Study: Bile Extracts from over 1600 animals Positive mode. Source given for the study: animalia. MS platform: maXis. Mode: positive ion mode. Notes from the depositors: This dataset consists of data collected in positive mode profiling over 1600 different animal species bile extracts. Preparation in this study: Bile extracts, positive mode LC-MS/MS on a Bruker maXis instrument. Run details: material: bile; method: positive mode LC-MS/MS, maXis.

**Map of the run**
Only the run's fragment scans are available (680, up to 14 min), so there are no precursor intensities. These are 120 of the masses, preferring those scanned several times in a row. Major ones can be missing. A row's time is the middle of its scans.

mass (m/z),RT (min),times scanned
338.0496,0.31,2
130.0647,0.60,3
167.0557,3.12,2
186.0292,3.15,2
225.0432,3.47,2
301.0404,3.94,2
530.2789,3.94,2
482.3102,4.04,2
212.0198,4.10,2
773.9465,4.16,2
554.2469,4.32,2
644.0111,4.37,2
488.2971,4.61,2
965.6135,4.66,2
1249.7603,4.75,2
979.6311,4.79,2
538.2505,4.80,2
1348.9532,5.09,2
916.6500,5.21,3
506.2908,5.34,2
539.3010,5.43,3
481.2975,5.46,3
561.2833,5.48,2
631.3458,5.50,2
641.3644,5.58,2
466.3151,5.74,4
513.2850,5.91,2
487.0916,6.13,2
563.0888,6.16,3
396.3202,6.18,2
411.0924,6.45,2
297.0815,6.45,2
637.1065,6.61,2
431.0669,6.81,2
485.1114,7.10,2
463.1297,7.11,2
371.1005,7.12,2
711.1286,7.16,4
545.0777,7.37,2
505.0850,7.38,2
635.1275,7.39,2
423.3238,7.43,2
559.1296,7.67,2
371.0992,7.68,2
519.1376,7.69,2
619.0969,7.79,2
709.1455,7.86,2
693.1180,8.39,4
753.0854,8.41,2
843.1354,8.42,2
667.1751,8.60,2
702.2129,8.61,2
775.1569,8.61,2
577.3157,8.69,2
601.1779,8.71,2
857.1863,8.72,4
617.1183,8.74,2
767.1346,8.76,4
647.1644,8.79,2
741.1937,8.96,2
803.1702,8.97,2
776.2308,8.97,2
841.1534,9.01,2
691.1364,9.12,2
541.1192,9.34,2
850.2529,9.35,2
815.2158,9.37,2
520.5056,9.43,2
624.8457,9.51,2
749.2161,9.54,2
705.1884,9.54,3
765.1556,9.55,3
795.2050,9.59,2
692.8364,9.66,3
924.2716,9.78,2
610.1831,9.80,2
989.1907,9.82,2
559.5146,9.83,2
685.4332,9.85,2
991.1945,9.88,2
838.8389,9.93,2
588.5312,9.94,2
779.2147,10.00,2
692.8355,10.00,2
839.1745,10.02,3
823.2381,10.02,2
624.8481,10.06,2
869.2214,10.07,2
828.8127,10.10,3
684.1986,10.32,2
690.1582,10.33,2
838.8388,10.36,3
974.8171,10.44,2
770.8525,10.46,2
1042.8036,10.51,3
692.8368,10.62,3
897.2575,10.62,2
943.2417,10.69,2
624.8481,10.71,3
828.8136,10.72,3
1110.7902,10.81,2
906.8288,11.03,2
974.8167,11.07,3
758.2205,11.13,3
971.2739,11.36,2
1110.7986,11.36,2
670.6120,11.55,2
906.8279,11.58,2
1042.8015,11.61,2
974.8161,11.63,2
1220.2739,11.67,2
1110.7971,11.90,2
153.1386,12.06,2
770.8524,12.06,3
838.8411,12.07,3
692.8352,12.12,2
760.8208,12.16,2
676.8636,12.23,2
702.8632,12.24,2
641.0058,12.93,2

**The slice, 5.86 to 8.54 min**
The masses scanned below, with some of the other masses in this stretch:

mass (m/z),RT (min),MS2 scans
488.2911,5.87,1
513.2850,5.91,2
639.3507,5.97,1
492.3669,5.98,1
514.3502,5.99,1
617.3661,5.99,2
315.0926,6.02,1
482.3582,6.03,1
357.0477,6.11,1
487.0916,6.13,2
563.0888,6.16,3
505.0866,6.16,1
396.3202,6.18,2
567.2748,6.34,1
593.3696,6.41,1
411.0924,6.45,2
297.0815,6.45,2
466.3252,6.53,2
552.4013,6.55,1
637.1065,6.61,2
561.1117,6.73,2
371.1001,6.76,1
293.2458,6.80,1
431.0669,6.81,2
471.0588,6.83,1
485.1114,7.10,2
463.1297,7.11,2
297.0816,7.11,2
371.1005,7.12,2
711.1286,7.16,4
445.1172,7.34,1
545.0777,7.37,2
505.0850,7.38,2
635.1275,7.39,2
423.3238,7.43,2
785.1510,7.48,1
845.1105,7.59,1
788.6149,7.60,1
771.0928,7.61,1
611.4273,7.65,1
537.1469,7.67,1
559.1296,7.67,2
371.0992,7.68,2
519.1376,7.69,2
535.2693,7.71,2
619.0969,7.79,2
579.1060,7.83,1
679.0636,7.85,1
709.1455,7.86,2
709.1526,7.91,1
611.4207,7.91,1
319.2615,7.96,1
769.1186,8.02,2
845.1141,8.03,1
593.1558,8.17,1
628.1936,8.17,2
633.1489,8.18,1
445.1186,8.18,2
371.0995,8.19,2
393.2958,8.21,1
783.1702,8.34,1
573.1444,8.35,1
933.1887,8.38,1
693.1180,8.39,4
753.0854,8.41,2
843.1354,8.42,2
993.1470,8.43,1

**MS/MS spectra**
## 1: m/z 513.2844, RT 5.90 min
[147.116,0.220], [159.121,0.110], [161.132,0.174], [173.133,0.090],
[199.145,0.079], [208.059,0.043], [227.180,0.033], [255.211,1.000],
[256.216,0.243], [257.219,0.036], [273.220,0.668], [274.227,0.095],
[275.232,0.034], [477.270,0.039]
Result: Low-mass fragments fit 173.133 C13H17+, 161.132 C12H17+. Formula: undetermined. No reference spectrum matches.

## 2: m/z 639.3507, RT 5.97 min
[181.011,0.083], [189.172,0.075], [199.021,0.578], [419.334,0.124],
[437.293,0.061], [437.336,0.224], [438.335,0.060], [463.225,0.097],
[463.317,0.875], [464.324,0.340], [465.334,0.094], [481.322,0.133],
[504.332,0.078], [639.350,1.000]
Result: Tentative composition C35H52NaO9+.
Peak formulas, by exact mass: 639.350: C35H52NaO9+ precursor; 464.324: C29H45NaO3+•; 463.317: C29H44NaO3+ (C6H8O6 lost); 437.336: C28H46NaO2+; 419.334: C23H47O6+; 199.021: C6H8NaO6+; 181.011: C6H6NaO5+

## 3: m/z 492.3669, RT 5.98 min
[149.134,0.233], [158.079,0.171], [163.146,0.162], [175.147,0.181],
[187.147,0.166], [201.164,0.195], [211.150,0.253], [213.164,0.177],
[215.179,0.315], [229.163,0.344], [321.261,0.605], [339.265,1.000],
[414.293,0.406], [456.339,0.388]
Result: Ion formula C29H50NO5+; adduct and structure open. This scan alone may not settle the call. Some main peaks are unassigned, so the spectrum may be mixed.

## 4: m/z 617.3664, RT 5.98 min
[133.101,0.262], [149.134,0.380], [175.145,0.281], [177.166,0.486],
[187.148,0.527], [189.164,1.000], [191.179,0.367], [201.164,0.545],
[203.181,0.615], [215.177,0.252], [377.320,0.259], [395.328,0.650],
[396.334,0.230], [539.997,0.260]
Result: Tentative composition C35H53O9+. This scan alone may not settle the call.

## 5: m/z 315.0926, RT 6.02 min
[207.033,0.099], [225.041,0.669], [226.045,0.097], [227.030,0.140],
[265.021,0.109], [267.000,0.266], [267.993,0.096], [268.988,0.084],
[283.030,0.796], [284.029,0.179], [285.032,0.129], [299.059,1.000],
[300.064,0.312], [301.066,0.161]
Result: Reads as siloxane background ion.

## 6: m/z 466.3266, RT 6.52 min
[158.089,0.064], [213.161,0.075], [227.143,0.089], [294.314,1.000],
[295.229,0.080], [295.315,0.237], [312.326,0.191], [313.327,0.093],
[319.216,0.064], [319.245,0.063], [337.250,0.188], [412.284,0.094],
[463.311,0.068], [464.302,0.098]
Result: Likely the lipid LPE O-18:1 (C23H48NO6P, [M+H]+).
Peak formulas, by exact mass: 412.284: C19H43NO6P+ (C4H6 lost); 337.250: C17H38O4P+ (C6H11NO2 lost); 312.326: C20H42NO+ (C3H7O5P lost); 294.314: C20H40N+ (C3H9O6P lost); 227.143: C16H19O+

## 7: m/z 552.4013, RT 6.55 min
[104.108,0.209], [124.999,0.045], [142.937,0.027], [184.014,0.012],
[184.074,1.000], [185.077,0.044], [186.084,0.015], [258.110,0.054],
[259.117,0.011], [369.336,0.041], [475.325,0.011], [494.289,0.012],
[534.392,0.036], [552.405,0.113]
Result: Ion C28H59NO7P+, likely [M+H]+ of C28H58NO7P; structure open. Class: Glycerophospholipids.
Peak formulas, by exact mass: 552.405: C28H59NO7P+ precursor; 369.336: C23H45O3+ (C5H14NO4P lost); 258.110: C8H21NO6P+; 184.074: C5H15NO4P+; 124.999: C2H6O4P+

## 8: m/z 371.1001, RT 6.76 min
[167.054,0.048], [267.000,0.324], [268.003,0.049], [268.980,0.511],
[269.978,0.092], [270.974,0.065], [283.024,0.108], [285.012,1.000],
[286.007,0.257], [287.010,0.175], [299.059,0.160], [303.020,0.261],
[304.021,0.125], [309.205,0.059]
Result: Reads as siloxane background ion.

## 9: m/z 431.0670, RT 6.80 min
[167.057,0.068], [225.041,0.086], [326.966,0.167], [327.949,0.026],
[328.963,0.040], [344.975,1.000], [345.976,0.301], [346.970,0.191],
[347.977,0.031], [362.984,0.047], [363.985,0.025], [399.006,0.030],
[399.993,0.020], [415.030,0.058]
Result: Reads as inorganic or metal-containing ion.

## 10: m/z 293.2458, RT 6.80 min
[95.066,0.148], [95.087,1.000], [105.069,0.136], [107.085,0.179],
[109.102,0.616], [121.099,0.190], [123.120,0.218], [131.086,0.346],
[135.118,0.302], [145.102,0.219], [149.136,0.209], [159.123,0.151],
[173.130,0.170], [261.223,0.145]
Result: Ion formula C19H33O2+; adduct and structure open. This scan alone may not settle the call.

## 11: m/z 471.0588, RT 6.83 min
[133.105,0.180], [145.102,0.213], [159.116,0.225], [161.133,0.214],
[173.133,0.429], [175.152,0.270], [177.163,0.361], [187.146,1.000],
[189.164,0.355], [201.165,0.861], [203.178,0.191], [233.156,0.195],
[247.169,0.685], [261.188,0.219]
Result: Low-mass fragments fit 173.133 C13H17+, 161.133 C12H17+, 159.116 C12H15+, 145.102 C11H13+. Formula: undetermined. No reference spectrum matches.

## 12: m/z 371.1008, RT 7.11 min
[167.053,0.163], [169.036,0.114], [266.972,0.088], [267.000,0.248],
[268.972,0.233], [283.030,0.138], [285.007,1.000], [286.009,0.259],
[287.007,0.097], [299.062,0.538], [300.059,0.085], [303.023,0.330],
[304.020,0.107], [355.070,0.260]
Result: Reads as siloxane background ion.

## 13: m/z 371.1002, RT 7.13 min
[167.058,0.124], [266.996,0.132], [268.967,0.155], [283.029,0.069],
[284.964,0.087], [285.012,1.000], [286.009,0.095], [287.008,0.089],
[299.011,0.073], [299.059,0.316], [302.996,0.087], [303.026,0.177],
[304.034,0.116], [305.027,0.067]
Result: Reads as siloxane background ion. This scan alone may not settle the call.

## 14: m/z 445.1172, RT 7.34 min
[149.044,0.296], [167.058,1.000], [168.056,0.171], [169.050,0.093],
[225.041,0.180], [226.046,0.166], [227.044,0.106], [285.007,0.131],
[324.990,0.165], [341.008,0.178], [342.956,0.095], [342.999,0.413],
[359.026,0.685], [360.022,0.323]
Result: Reads as siloxane background ion.

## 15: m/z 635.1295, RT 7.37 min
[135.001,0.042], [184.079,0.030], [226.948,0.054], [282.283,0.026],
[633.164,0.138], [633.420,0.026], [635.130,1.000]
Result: Reads as siloxane background ion. This scan alone may not settle the call.

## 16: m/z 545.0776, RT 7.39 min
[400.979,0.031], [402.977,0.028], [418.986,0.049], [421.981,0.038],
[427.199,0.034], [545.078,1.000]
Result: Reads as inorganic or metal-containing ion.

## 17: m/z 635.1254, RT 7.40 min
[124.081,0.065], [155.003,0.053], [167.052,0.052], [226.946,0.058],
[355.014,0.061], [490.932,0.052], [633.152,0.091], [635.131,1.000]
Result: Reads as siloxane background ion. This scan alone may not settle the call.

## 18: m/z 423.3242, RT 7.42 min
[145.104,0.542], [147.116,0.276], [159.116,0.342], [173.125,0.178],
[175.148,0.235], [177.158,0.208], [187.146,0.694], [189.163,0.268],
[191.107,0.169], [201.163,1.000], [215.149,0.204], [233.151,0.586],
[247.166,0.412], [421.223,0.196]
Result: Low-mass fragments fit 159.116 C12H15+, 147.116 C11H15+. Formula: undetermined. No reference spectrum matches.

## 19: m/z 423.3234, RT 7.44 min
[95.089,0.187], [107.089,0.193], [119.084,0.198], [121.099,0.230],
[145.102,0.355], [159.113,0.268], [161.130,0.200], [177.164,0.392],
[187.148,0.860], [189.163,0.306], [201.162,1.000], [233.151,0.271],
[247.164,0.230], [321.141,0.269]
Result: Tentative composition C27H44NaO2+. This ion alone may not settle the call.
Peak formulas, by exact mass: 233.151: C13H22NaO2+ (C14H22 lost); 189.163: C14H21+; 187.148: C14H19+; 177.164: C13H21+; 145.102: C11H13+

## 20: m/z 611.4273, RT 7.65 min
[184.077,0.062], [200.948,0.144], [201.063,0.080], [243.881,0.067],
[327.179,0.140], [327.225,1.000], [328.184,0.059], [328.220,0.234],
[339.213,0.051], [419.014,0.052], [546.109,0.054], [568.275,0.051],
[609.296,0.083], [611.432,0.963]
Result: Tentative composition C36H60NaO6+. This scan alone may not settle the call.

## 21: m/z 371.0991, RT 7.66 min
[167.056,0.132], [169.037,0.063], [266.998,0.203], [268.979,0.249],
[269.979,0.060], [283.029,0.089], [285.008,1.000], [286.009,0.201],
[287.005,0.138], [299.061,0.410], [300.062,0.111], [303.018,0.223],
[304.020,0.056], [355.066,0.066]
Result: Reads as siloxane background ion.

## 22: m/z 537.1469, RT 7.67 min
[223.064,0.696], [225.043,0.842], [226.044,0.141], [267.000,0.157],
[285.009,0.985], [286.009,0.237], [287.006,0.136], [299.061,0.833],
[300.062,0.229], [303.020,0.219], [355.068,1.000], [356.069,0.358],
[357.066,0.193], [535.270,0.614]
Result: Reads as siloxane background ion.

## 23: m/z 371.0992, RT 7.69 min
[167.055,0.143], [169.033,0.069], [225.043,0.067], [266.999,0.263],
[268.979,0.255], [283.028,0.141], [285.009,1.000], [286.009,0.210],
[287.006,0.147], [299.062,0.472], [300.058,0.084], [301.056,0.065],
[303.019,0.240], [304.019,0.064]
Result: Reads as siloxane background ion.

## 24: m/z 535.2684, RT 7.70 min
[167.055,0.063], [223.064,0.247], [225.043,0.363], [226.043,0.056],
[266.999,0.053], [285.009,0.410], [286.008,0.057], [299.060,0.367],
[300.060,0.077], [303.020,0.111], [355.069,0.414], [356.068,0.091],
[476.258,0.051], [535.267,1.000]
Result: Reads as siloxane background ion.

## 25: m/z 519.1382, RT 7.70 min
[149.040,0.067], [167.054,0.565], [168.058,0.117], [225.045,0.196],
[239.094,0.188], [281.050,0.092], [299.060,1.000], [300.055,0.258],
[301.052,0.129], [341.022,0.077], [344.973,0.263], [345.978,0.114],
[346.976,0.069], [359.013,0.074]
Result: Reads as siloxane background ion.

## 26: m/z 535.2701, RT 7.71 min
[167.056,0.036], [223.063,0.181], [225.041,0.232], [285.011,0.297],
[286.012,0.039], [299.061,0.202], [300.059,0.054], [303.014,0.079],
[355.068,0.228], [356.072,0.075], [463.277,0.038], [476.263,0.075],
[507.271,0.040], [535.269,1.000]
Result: Reads as siloxane background ion.

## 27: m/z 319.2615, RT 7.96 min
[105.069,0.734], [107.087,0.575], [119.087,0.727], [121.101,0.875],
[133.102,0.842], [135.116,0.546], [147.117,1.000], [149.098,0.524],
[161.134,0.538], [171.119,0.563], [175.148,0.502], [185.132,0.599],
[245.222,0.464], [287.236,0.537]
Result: Mass differences fit CH4O to 287.236. Low-mass fragments fit 147.117 C11H15+, 133.102 C10H13+, 121.101 C9H13+, 105.069 C8H9+. Ranked ion formulas (unconfirmed): C21H35O2+, score 0.23. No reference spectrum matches.

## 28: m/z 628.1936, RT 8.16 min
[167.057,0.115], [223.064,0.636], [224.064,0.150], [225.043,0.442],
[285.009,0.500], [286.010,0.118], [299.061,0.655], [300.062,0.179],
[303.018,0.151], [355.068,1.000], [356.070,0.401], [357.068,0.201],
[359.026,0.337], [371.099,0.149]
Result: Reads as siloxane background ion.

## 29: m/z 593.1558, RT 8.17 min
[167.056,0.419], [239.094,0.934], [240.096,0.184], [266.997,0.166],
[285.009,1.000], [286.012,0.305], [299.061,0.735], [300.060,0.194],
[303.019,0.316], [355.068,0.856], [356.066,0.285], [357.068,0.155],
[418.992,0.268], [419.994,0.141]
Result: Reads as siloxane background ion.

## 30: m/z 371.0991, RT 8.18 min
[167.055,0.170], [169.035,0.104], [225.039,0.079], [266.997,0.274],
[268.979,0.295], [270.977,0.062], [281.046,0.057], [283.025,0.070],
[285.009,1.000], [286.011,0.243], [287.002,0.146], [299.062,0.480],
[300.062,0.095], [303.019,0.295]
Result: Reads as siloxane background ion.

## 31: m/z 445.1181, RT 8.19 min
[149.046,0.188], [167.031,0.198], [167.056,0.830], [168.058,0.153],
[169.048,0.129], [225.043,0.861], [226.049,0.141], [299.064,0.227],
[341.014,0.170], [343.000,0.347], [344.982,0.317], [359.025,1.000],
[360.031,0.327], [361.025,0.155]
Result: Reads as siloxane background ion.

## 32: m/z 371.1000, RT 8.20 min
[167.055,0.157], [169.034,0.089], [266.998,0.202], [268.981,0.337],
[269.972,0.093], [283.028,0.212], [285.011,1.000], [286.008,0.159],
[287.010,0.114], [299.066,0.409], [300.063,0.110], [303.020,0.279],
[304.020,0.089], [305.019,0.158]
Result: Reads as siloxane background ion.

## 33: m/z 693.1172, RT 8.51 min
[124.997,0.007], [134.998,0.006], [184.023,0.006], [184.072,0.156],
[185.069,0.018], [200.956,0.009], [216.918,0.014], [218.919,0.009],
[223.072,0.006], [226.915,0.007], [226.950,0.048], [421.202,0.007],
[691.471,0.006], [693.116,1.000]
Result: Reads as inorganic or metal-containing ion. This scan alone may not settle the call.

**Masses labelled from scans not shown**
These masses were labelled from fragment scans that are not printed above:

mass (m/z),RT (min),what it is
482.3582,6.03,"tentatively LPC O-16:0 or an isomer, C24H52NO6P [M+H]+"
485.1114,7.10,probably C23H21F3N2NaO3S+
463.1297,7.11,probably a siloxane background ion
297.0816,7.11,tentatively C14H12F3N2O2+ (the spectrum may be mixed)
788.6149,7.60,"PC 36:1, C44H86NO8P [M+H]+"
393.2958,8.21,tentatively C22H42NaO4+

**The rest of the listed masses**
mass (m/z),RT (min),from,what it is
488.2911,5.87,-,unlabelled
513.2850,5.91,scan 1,unlabelled
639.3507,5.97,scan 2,tentatively C35H52NaO9+
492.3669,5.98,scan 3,probably C29H50NO5+ (the spectrum may be mixed)
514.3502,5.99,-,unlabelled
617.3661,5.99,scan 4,tentatively C35H53O9+
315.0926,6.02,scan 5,probably a siloxane background ion
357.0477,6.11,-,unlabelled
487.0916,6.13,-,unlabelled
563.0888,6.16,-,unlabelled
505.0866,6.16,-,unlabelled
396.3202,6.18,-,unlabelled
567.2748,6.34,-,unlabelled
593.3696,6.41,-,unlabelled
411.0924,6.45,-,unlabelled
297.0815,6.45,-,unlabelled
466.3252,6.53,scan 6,"likely LPE O-18:1, C23H48NO6P [M+H]+"
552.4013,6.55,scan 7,probably C28H58NO7P [M+H]+
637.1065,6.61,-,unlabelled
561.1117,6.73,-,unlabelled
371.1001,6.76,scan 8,probably a siloxane background ion
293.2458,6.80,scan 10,probably C19H33O2+
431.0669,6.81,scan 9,probably an inorganic or metal-containing ion
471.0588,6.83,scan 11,unlabelled
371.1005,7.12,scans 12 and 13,probably a siloxane background ion
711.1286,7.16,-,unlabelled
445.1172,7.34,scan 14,probably a siloxane background ion
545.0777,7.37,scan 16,probably an inorganic or metal-containing ion
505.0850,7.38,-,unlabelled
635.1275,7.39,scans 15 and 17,probably a siloxane background ion
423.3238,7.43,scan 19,tentatively C27H44NaO2+
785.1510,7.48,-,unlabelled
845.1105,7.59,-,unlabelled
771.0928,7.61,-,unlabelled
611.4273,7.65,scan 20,tentatively C36H60NaO6+
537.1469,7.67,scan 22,probably a siloxane background ion
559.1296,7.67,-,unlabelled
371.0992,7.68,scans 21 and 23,probably a siloxane background ion
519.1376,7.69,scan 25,probably a siloxane background ion
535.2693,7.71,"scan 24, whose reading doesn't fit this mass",unlabelled
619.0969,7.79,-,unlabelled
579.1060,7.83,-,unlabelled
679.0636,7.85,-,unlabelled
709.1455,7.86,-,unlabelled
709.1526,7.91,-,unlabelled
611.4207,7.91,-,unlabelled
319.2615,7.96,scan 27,unlabelled
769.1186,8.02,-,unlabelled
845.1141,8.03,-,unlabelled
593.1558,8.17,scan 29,probably a siloxane background ion
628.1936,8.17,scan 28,probably a siloxane background ion
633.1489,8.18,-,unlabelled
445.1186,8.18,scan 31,probably a siloxane background ion
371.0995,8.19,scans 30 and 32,probably a siloxane background ion
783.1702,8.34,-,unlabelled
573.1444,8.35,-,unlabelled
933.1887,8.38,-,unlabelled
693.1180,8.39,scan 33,probably an inorganic or metal-containing ion
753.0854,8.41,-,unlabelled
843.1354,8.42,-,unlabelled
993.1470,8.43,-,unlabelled